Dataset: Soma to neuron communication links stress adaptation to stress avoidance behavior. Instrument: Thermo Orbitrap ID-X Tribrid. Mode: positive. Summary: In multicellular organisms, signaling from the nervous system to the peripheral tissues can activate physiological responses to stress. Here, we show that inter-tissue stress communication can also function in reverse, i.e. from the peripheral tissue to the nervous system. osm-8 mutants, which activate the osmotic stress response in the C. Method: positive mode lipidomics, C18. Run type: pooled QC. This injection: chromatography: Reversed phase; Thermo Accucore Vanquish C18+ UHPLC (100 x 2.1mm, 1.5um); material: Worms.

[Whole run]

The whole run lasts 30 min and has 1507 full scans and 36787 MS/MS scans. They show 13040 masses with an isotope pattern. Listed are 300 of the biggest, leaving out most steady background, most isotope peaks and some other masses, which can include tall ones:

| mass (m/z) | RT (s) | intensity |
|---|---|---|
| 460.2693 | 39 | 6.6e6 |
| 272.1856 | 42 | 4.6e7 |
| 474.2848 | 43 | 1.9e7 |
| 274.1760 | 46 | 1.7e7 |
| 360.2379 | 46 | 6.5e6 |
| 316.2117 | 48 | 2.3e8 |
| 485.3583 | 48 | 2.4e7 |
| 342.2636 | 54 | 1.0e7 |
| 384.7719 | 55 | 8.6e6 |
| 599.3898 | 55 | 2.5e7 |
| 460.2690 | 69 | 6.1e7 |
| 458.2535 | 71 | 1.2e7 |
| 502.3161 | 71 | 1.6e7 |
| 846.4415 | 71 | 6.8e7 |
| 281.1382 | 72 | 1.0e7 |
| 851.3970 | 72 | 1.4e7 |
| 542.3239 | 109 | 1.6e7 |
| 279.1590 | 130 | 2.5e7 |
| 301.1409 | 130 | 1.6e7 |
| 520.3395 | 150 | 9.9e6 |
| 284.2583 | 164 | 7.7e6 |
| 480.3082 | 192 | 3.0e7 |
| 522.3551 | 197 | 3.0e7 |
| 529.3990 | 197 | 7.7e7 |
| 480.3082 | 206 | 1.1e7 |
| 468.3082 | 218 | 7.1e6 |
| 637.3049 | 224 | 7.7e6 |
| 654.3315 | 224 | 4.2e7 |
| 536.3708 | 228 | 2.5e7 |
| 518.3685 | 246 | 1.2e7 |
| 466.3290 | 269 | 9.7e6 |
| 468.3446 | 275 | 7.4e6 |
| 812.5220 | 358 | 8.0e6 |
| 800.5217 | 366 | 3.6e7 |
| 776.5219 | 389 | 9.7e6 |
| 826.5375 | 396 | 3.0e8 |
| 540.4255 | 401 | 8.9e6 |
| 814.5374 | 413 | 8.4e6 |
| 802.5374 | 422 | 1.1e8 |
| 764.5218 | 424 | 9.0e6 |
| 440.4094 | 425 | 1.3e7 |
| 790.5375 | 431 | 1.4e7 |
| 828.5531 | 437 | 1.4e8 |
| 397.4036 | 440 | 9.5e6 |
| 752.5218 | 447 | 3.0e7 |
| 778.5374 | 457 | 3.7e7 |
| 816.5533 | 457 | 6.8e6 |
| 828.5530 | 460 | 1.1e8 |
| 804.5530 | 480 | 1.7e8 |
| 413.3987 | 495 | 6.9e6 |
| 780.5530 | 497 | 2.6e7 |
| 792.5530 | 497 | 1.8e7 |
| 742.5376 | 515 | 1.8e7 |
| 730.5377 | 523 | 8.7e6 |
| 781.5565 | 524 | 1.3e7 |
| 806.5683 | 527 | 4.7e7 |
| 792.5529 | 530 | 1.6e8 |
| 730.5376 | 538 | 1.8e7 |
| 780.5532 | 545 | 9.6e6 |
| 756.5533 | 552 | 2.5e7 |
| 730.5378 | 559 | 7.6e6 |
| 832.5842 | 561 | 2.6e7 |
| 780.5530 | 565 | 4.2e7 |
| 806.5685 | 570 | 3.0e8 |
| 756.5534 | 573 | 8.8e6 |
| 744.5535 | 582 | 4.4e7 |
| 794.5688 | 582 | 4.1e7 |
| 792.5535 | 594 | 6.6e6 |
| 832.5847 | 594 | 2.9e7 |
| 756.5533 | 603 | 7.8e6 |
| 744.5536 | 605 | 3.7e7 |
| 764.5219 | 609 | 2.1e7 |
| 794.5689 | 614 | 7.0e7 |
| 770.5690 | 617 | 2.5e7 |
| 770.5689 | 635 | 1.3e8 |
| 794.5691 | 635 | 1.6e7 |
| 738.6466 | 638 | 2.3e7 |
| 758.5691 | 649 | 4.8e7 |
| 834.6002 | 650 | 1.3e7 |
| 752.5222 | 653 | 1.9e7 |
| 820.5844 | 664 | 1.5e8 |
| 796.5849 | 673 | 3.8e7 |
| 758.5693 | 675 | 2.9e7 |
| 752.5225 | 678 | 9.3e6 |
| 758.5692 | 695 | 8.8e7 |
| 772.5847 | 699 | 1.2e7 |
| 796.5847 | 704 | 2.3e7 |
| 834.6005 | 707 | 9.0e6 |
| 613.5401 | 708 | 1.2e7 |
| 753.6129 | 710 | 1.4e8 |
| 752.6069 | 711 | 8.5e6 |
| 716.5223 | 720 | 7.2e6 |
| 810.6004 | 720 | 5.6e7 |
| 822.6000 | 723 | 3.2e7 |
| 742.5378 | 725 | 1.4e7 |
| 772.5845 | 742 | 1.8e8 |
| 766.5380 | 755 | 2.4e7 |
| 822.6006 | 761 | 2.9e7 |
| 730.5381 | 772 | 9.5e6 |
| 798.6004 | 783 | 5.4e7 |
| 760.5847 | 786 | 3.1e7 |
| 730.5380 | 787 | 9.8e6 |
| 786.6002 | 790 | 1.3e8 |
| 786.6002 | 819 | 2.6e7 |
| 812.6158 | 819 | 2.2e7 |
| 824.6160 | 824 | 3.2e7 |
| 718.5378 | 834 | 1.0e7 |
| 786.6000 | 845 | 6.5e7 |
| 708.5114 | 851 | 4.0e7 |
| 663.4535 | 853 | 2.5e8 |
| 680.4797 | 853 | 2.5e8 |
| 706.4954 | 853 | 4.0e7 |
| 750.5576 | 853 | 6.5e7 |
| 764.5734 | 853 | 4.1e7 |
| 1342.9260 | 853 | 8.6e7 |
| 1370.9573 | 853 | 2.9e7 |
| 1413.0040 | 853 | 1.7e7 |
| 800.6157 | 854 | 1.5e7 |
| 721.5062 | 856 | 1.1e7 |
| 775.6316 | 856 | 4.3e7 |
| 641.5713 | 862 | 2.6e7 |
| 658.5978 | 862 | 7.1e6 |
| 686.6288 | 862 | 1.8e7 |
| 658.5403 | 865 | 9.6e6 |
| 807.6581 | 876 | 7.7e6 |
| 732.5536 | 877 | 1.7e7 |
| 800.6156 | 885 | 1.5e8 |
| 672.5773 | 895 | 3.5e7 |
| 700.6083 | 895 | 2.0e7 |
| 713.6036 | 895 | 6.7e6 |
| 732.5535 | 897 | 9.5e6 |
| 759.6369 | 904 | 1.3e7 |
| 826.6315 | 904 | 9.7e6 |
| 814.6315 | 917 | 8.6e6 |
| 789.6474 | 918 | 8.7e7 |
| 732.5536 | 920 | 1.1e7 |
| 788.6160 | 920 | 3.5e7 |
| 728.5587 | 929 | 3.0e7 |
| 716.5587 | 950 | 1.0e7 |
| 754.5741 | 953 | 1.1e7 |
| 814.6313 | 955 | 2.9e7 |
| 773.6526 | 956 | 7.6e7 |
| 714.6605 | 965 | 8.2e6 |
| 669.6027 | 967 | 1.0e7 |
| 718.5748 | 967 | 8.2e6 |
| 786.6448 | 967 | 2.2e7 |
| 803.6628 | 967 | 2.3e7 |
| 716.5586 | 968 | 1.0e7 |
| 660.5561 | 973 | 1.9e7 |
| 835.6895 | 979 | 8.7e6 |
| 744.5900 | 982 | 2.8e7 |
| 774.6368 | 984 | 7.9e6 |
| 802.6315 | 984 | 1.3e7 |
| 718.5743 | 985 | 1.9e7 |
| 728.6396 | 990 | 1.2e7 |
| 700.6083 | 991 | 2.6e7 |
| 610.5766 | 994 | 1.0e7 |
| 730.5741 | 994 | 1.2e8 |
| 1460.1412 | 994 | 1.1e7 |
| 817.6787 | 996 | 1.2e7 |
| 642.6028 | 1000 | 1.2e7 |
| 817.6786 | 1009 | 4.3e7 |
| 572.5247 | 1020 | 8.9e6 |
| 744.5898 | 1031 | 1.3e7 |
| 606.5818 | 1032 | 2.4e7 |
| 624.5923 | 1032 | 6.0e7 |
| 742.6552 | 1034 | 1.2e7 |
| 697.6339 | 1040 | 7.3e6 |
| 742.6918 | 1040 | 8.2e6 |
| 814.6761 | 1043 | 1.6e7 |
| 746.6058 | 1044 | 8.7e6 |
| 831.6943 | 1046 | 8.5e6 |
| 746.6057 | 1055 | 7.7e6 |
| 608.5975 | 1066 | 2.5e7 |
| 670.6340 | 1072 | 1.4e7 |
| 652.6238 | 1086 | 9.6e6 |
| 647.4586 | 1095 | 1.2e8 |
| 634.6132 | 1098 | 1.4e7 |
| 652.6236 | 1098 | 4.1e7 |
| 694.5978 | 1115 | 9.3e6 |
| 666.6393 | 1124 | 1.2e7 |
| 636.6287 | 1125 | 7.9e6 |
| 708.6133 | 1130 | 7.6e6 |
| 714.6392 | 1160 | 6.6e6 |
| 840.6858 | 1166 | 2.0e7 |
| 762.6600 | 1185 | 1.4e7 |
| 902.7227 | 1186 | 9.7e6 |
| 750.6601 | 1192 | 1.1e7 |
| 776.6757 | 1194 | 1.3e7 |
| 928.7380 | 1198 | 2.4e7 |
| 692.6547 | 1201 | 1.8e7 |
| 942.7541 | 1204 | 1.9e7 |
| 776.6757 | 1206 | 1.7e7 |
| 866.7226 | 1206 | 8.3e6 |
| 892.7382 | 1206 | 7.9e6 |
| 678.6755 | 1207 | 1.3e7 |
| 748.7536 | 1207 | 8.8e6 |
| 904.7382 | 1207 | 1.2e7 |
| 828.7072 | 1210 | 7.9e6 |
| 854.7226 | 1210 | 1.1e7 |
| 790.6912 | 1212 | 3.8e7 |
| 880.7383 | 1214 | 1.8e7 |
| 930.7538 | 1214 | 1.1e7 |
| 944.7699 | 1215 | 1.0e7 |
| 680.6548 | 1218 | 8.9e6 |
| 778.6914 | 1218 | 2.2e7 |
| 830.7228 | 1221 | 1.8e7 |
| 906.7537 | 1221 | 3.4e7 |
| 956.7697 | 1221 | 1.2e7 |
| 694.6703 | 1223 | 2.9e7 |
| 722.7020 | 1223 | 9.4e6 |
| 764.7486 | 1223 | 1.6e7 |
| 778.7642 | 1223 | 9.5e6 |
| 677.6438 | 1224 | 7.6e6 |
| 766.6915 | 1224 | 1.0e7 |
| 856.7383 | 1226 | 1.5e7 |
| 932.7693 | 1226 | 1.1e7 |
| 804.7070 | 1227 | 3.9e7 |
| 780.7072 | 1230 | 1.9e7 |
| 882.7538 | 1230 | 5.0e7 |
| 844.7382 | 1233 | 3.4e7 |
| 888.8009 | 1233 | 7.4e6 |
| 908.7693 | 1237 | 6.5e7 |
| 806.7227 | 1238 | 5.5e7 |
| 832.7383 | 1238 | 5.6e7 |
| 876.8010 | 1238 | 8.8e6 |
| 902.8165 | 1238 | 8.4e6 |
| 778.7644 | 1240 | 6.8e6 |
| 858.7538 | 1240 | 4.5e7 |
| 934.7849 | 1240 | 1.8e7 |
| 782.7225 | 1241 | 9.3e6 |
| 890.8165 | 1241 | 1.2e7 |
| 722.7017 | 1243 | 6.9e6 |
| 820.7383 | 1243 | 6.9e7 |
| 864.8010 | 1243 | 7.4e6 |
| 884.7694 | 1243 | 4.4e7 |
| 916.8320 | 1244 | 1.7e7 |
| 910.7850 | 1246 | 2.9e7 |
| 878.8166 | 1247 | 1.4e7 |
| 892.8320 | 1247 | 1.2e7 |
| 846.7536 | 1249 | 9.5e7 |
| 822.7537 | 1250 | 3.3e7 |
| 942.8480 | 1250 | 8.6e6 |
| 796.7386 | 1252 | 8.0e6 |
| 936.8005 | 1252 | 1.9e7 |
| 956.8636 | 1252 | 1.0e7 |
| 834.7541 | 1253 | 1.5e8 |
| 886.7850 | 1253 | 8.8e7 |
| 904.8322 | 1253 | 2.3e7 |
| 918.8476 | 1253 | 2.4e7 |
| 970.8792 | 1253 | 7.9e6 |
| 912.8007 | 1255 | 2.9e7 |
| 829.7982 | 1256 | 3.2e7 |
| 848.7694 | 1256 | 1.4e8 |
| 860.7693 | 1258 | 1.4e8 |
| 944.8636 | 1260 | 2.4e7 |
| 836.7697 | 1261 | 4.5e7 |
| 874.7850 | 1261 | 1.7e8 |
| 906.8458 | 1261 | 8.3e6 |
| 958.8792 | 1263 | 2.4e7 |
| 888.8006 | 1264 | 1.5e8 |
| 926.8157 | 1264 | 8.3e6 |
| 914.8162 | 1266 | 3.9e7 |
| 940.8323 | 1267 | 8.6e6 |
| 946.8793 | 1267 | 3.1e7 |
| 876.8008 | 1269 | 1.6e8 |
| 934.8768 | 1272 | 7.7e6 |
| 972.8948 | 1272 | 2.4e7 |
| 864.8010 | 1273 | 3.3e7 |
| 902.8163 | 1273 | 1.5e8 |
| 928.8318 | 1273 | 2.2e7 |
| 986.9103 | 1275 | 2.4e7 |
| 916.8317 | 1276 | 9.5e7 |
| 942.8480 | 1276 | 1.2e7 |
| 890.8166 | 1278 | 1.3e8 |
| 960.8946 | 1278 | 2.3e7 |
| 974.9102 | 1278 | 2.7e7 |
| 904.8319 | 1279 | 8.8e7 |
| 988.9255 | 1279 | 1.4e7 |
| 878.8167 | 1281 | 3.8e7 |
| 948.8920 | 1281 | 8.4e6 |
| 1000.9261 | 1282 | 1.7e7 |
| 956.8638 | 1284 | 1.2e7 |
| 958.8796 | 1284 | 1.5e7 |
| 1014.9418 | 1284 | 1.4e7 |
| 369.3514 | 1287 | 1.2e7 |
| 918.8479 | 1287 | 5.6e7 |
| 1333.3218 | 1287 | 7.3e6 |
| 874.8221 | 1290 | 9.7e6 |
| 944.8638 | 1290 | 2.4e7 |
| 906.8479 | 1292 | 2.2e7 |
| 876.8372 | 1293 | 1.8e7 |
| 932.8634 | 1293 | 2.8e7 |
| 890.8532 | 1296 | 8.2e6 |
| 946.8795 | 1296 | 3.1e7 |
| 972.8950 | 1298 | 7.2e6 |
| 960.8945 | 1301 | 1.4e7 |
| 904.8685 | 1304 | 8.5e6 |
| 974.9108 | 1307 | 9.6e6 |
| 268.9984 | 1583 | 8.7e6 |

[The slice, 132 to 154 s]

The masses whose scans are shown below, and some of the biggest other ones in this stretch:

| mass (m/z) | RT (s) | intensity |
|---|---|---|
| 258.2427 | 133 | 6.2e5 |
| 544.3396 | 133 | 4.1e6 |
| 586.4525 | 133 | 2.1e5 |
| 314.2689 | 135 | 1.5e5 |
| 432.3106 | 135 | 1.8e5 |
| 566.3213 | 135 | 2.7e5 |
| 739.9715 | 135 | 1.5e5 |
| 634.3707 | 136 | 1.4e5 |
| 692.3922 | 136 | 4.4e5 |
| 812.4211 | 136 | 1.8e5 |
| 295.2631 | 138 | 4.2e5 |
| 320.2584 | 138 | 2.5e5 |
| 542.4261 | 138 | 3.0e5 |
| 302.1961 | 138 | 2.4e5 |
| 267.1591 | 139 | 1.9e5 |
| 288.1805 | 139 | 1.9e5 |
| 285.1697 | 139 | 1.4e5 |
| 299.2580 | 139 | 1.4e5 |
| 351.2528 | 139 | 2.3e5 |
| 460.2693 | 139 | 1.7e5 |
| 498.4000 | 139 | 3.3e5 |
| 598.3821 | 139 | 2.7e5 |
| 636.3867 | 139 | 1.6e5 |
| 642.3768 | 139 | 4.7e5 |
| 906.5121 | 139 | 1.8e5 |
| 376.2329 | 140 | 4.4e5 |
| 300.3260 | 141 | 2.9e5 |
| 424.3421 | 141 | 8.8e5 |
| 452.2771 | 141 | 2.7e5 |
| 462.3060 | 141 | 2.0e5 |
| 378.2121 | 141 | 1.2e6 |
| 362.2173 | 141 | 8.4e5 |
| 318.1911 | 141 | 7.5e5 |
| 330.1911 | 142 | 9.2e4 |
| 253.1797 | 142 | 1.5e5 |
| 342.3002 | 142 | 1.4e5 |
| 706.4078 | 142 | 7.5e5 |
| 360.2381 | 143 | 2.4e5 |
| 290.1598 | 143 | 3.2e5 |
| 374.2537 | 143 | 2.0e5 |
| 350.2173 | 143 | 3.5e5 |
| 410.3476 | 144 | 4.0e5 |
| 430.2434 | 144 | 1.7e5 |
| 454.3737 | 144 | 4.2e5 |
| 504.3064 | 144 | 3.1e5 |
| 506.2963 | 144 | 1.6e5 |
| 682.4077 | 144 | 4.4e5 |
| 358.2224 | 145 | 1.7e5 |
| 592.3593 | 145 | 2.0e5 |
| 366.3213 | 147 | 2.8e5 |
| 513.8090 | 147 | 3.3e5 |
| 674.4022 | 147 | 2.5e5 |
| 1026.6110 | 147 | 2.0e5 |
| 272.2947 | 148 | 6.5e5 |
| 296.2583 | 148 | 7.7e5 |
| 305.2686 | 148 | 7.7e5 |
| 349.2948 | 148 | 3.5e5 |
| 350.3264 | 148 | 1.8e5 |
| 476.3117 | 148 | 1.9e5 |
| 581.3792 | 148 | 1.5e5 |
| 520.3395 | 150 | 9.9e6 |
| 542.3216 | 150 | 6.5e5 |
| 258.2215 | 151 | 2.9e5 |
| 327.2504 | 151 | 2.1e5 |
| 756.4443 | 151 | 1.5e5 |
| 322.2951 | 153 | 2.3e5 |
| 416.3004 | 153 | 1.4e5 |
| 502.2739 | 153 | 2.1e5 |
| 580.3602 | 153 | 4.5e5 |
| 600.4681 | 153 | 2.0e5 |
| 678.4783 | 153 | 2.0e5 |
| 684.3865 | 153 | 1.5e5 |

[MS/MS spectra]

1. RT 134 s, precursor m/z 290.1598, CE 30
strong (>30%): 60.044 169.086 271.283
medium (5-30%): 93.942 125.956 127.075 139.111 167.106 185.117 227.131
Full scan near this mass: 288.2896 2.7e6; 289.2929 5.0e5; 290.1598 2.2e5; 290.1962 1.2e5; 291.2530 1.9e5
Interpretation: Tentative composition C13H24NO6+. Confidence 0.81.
Peaks:
- 60.044 C2H6NO+
- 127.075 C7H11O2+
- 139.111 C9H15O+
- 167.106 C10H15O2+
- 169.086 C9H13O3+
- 185.117 C10H17O3+

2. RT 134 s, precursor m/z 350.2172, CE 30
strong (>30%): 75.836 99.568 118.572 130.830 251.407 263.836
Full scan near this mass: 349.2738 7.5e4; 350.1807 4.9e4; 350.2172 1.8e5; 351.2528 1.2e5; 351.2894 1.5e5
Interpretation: Composition C16H32NO7+; not identified further. A better scan would help confirm this. Some main peaks are unassigned, so the spectrum may be mixed.

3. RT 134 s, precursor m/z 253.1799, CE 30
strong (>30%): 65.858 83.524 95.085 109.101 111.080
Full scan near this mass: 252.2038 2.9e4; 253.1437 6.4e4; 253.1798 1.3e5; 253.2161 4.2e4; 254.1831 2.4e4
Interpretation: Composition C15H25O3+; not identified further. Confidence 0.99.
Chance of each structure:
- C=CC1(C)CCC(C2(C)CCC(C(C)(C)O)OO2)O1 as [M+H-H2O]+: 0.05
- CC=CCC(C)C(OC(C)=O)C1C(=O)CCC1C as [M+H]+: 0.05
- something else: 0.90
Peaks:
- 95.085 C7H11+
- 109.101 C8H13+
- 111.080 C7H11O+

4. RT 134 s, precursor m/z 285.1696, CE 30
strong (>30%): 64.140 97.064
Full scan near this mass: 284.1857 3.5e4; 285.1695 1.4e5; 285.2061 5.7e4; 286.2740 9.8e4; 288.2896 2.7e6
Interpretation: Tentative composition C15H25O5+. A better scan would help confirm this. Some main peaks are unassigned, so the spectrum may be mixed. The spectrum may be mixed.

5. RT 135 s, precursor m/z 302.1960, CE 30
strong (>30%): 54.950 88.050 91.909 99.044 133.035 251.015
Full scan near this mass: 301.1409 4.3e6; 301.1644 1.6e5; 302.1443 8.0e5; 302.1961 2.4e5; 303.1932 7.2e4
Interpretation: Tentative composition C15H28NO5+. A better scan would help confirm this. The spectrum may be mixed.

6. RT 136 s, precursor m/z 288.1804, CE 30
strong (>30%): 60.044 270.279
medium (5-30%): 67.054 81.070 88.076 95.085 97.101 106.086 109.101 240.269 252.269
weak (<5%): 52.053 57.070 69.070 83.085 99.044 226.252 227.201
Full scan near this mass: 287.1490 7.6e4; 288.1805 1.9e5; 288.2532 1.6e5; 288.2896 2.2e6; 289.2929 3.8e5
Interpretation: Tentative composition C14H26NO5+. A better scan would help confirm this. Some main peaks are unassigned, so the spectrum may be mixed. The spectrum may be mixed.

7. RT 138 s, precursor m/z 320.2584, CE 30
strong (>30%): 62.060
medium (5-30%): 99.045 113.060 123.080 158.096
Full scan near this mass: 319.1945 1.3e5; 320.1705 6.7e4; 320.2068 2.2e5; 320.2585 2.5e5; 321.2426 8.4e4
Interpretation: Composition C20H34NO2+; not identified further. Confidence 0.93.
Peaks:
- 62.060 C2H8NO+
- 99.045 C5H7O2+
- 113.060 C6H9O2+
- 123.080 C8H11O+
- 158.096 C11H12N+

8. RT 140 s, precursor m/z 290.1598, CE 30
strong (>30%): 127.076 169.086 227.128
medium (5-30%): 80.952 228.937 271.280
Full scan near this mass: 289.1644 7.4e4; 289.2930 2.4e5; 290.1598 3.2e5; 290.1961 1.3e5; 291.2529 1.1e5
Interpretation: Likely formula C13H20O6 ([M+NH4]+, ion C13H24NO6+). Confidence 0.92.
Peaks:
- 127.076 C7H11O2+
- 169.086 C9H13O3+
- 227.128 C12H19O4+ (CH5NO2 lost)

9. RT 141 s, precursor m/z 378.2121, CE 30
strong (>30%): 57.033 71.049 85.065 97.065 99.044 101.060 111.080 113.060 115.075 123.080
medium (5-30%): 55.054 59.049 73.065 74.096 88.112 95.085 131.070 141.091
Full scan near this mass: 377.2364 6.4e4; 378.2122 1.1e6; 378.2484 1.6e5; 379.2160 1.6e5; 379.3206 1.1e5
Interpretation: Composition C17H32NO8+; not identified further. Confidence 0.91.
Peaks:
- 55.054 C4H7+
- 57.033 C3H5O+
- 59.049 C3H7O+
- 71.049 C4H7O+
- 73.065 C4H9O+
- 85.065 C5H9O+
- 95.085 C7H11+
- 97.065 C6H9O+
- 99.044 C5H7O2+
- 101.060 C5H9O2+
- 111.080 C7H11O+
- 113.060 C6H9O2+
- 115.075 C6H11O2+
- 123.080 C8H11O+
- 131.070 C6H11O3+
- 141.091 C8H13O2+

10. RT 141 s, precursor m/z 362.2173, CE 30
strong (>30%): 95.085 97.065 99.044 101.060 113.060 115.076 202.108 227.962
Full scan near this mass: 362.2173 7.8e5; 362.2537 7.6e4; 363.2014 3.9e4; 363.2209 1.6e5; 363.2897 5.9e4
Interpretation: Composition C17H32NO7+; not identified further. Confidence 0.97.
Peaks:
- 95.085 C7H11+
- 97.065 C6H9O+
- 99.044 C5H7O2+
- 101.060 C5H9O2+
- 113.060 C6H9O2+
- 115.076 C6H11O2+
- 202.108 C9H16NO4+

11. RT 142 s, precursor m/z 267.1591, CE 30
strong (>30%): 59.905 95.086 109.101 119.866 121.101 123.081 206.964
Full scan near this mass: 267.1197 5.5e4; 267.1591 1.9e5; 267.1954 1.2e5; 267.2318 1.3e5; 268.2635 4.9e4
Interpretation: Composition C15H23O4+; not identified further. Confidence 0.93.
Peaks:
- 95.086 C7H11+
- 109.101 C8H13+
- 121.101 C9H13+
- 123.081 C8H11O+

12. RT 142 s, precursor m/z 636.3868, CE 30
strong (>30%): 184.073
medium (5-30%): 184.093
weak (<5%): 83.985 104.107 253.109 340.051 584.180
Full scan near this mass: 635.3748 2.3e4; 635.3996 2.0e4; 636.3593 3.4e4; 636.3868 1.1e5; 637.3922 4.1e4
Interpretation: Tentative composition C31H59NO10P+. Another ion of the same compound would help confirm this. Confidence 0.82.
Peaks:
- 104.107 C5H14NO+
- 184.073 C5H15NO4P+

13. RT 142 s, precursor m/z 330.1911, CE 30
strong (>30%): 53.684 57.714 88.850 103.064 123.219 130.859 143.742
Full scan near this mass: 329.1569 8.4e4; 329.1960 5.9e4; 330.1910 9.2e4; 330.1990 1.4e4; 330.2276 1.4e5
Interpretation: Tentative composition C16H28NO6+. A better scan would help confirm this. Some main peaks are unassigned, so the spectrum may be mixed. The spectrum may be mixed.

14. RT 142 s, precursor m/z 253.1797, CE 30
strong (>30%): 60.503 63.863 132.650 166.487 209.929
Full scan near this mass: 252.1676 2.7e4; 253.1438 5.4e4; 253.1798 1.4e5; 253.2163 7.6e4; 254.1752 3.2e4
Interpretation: Composition C15H25O3+; not identified further. A better scan would help confirm this. Some main peaks are unassigned, so the spectrum may be mixed. The spectrum may be mixed.

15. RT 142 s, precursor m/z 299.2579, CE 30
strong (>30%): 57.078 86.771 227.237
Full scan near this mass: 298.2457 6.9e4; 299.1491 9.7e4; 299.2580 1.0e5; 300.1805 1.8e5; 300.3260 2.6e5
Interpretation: Composition C18H35O3+; not identified further. A better scan would help confirm this. Some main peaks are unassigned, so the spectrum may be mixed. The spectrum may be mixed.

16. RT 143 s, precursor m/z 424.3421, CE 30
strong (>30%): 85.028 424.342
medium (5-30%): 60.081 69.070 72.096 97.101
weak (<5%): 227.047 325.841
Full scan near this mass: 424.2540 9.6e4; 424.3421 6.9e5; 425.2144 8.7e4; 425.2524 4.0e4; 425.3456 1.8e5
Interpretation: Composition C25H46NO4+; not identified further. Confidence 1.00. Likely class: Fatty Acyls.
Peaks:
- 60.081 C3H10N+
- 69.070 C5H9+
- 85.028 C4H5O2+
- 97.101 C7H13+
- 424.342 precursor

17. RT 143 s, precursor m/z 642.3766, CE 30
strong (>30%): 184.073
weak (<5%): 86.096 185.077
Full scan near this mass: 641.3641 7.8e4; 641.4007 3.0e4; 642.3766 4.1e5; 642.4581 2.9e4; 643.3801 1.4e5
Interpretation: Tentative composition C33H57NO9P+.
Peaks:
- 184.073 C5H15NO4P+

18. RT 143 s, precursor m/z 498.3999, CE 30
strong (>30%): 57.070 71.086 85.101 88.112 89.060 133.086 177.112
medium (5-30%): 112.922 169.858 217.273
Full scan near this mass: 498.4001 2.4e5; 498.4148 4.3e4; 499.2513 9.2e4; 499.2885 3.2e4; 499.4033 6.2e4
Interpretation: Composition C25H56NO8+; not identified further. Confidence 1.00. Likely class: Organooxygen compounds.
Peaks:
- 57.070 C4H9+
- 71.086 C5H11+
- 85.101 C6H13+
- 89.060 C4H9O2+
- 133.086 C6H13O3+
- 177.112 C8H17O4+

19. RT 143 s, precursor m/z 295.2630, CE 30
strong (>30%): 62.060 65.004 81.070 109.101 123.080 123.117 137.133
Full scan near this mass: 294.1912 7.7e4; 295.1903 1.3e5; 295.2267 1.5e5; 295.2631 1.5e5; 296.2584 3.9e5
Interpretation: Composition C19H35O2+; not identified further. Confidence 0.99.
Peaks:
- 81.070 C6H9+
- 109.101 C8H13+
- 123.080 C8H11O+
- 123.117 C9H15+
- 137.133 C10H17+

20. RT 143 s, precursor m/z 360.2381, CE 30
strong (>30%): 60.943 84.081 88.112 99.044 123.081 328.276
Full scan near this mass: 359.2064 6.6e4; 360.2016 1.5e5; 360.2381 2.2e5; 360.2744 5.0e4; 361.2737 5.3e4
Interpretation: Tentative composition C18H34NO6+. Confidence 0.65. The spectrum may be mixed.
Peaks:
- 84.081 C5H10N+
- 88.112 C5H14N+
- 99.044 C5H7O2+
- 123.081 C8H11O+

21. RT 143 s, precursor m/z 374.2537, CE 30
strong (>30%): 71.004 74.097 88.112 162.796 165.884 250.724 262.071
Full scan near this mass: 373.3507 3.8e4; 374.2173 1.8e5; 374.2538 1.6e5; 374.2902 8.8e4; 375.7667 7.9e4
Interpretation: Tentative composition C19H36NO6+. A better scan would help confirm this. Some main peaks are unassigned, so the spectrum may be mixed. The spectrum may be mixed.

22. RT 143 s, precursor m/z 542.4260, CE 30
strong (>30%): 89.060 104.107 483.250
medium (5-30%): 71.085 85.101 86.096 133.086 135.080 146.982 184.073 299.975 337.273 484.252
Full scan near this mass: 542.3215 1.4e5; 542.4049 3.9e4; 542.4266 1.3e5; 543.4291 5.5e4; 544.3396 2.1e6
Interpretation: Composition C27H60NO9+; not identified further. Confidence 0.98. Likely class: Organooxygen compounds. A better scan would help confirm this. The spectrum may be mixed.
Peaks:
- 71.085 C5H11+
- 85.101 C6H13+
- 89.060 C4H9O2+
- 133.086 C6H13O3+
- 135.080 C9H11O+

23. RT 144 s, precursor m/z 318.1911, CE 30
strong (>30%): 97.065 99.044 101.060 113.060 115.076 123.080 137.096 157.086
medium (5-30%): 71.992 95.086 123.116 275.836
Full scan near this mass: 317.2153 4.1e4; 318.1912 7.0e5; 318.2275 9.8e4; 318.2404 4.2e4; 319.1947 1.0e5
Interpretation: Likely formula C15H24O6 ([M+NH4]+, ion C15H28NO6+). Confidence 0.87.
Peaks:
- 95.086 C7H11+
- 97.065 C6H9O+
- 99.044 C5H7O2+
- 101.060 C5H9O2+
- 113.060 C6H9O2+
- 115.076 C6H11O2+
- 123.080 C8H11O+
- 123.116 C9H15+
- 137.096 C9H13O+
- 157.086 C8H13O3+

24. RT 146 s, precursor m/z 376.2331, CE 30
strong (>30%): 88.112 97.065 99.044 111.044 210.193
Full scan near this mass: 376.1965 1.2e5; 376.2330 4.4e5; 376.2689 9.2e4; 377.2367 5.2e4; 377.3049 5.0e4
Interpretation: Tentative composition C18H34NO7+. A better scan would help confirm this. Confidence 0.87.
Peaks:
- 88.112 C5H14N+
- 97.065 C6H9O+
- 99.044 C5H7O2+
- 111.044 C6H7O2+

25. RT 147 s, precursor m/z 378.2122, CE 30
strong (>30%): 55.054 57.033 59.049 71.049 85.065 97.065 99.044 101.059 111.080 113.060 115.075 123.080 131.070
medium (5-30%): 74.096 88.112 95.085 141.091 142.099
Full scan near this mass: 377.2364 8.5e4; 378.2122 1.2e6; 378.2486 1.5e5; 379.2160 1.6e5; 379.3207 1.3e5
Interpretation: Composition C17H32NO8+; not identified further. Confidence 0.91.
Peaks:
- 55.054 C4H7+
- 57.033 C3H5O+
- 59.049 C3H7O+
- 71.049 C4H7O+
- 85.065 C5H9O+
- 95.085 C7H11+
- 97.065 C6H9O+
- 99.044 C5H7O2+
- 101.059 C5H9O2+
- 111.080 C7H11O+
- 113.060 C6H9O2+
- 115.075 C6H11O2+
- 123.080 C8H11O+
- 131.070 C6H11O3+
- 141.091 C8H13O2+

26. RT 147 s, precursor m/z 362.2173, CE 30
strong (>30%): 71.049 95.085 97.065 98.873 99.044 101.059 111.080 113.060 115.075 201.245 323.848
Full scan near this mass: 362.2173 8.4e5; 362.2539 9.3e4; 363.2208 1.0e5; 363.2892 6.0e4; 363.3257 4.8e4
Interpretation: Composition C17H32NO7+; not identified further. Confidence 0.97.
Chance of each structure for C17H28O7 [M+NH4]+:
- [6-oxo-6-(2-prop-2-enoyloxyethoxy)hexyl] 6-hydroxyhexanoate, C=CC(=O)OCCOC(=O)CCCCCOC(=O)CCCCCO: 0.11
- C=CC(=O)OCCCOC(C1COC(C)(C)O1)C1COC(C)(C)O1: 0.04
- something else: 0.85
Peaks:
- 71.049 C4H7O+
- 95.085 C7H11+
- 97.065 C6H9O+
- 99.044 C5H7O2+
- 101.059 C5H9O2+
- 111.080 C7H11O+
- 113.060 C6H9O2+
- 115.075 C6H11O2+

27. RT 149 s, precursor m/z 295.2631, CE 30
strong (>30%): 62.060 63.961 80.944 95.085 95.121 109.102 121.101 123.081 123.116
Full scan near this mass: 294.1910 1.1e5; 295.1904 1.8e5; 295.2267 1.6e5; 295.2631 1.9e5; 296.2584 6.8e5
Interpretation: Composition C19H35O2+; not identified further. Confidence 0.92.
Peaks:
- 95.085 C7H11+
- 109.102 C8H13+
- 121.101 C9H13+
- 123.081 C8H11O+
- 123.116 C9H15+

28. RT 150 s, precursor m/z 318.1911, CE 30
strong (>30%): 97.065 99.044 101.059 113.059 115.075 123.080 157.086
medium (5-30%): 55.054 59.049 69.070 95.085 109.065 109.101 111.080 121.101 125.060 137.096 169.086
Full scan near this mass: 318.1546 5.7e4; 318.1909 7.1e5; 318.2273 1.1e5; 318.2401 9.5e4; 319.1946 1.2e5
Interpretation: Composition C15H28NO6+; not identified further. Confidence 0.94.
Peaks:
- 55.054 C4H7+
- 59.049 C3H7O+
- 69.070 C5H9+
- 95.085 C7H11+
- 97.065 C6H9O+
- 99.044 C5H7O2+
- 101.059 C5H9O2+
- 109.065 C7H9O+
- 109.101 C8H13+
- 111.080 C7H11O+
- 113.059 C6H9O2+
- 115.075 C6H11O2+
- 121.101 C9H13+
- 123.080 C8H11O+
- 125.060 C7H9O2+
- 137.096 C9H13O+
- 157.086 C8H13O3+
- 169.086 C9H13O3+

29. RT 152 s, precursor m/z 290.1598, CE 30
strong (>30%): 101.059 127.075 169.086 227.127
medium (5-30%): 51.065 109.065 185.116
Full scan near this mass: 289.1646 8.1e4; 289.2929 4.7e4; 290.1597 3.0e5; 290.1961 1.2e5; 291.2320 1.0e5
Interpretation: Likely formula C13H20O6 ([M+NH4]+, ion C13H24NO6+). Confidence 0.83.
Peaks:
- 101.059 C5H9O2+
- 109.065 C7H9O+
- 127.075 C7H11O2+
- 169.086 C9H13O3+
- 185.116 C10H17O3+
- 227.127 C12H19O4+ (CH5NO2 lost)

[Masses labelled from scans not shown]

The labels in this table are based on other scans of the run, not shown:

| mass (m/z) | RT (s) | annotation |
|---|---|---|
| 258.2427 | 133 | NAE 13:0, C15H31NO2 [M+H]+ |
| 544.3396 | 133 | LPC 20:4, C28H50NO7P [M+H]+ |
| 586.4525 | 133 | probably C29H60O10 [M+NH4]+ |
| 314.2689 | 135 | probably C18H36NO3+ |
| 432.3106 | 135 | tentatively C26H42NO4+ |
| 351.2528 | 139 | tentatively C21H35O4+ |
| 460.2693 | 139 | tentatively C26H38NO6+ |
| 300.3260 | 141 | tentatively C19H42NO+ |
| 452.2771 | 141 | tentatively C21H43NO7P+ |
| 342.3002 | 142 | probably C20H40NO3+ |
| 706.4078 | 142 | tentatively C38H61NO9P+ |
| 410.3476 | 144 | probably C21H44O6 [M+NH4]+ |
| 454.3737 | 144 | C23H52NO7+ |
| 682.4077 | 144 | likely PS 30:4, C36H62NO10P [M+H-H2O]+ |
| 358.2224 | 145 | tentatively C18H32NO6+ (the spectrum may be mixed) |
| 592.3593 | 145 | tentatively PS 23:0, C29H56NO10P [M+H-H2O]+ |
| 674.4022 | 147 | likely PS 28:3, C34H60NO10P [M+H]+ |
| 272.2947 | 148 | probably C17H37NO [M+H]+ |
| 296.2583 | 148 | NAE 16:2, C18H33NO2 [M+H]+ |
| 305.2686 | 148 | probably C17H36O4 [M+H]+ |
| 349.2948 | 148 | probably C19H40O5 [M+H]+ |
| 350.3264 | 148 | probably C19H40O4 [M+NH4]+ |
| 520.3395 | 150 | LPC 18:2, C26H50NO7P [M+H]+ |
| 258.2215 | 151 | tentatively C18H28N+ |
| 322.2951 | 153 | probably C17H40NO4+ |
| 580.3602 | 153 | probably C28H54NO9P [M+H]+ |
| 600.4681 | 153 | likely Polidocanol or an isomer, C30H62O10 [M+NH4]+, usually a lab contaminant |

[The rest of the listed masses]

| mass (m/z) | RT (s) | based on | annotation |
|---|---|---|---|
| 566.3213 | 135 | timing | probably [M+Na]+ of the molecule that gives 544.3396 (LPC 20:4) |
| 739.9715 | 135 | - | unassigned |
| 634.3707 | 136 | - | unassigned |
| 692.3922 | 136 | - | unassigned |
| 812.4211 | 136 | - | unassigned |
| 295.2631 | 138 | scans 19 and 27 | C19H35O2+ |
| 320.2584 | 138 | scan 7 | C20H34NO2+ |
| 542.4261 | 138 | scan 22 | probably C27H60NO9+ (the spectrum may be mixed) |
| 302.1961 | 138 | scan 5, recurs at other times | tentatively C15H28NO5+ (the spectrum may be mixed) (perhaps background, or a peak's tail) |
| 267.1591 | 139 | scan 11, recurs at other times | C15H23O4+ (perhaps background, or a peak's tail) |
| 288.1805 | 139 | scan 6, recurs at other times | tentatively C14H26NO5+ (the spectrum may be mixed) (perhaps background, or a peak's tail) |
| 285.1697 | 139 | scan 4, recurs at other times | tentatively C15H25O5+ (the spectrum may be mixed) (perhaps background, or a peak's tail) |
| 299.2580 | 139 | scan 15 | probably C18H35O3+ (the spectrum may be mixed) |
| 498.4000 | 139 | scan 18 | C25H56NO8+ |
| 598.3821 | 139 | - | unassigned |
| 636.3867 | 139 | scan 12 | tentatively C31H59NO10P+ |
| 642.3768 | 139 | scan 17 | tentatively C33H57NO9P+ |
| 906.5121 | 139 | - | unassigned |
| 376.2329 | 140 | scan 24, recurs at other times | tentatively C18H34NO7+ (perhaps background, or a peak's tail) |
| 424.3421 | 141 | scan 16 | C25H46NO4+ |
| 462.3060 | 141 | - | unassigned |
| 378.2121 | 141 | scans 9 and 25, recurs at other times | C17H32NO8+ (perhaps background, or a peak's tail) |
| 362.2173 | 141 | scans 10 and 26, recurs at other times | C17H32NO7+ (perhaps background, or a peak's tail) |
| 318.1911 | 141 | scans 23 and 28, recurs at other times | probably C15H24O6 [M+NH4]+ (perhaps background, or a peak's tail) |
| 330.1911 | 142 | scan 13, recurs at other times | tentatively C16H28NO6+ (the spectrum may be mixed) (perhaps background, or a peak's tail) |
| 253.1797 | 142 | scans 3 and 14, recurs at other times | C15H25O3+ (perhaps background, or a peak's tail) |
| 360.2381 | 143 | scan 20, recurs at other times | tentatively C18H34NO6+ (the spectrum may be mixed) (perhaps background, or a peak's tail) |
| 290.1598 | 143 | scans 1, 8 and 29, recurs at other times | probably C13H20O6 [M+NH4]+ (perhaps background, or a peak's tail) |
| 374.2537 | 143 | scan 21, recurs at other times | tentatively C19H36NO6+ (the spectrum may be mixed) (perhaps background, or a peak's tail) |
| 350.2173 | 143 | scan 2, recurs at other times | probably C16H32NO7+ (the spectrum may be mixed) (perhaps background, or a peak's tail) |
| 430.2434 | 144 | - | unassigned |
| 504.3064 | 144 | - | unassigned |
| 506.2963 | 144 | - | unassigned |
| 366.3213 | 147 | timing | probably [M+NH4]+ of the molecule that gives 349.2948 (C19H40O5) |
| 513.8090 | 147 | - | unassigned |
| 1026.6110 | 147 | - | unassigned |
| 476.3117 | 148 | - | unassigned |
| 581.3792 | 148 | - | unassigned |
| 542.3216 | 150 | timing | probably [M+Na]+ of the molecule that gives 520.3395 (LPC 18:2) |
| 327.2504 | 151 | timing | probably [M+Na]+ of the molecule that gives 305.2686 (C17H36O4) |
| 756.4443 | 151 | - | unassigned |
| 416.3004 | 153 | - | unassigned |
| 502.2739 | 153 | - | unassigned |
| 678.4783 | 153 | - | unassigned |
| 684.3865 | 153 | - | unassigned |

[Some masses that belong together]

- At 133 s, 2 masses probably come from one molecule, LPC 20:4 (C28H50NO7P): 544.3396 [M+H]+ and 566.3213 [M+Na]+.
- At 148 s, 2 masses probably come from one molecule, C17H36O4: 305.2686 [M+H]+ and 327.2504 [M+Na]+.
- At 148 s, 2 masses probably come from one molecule, C19H40O5: 349.2948 [M+H]+ and 366.3213 [M+NH4]+.
- At 150 s, 2 masses probably come from one molecule, LPC 18:2 (C26H50NO7P): 520.3395 [M+H]+ and 542.3216 [M+Na]+.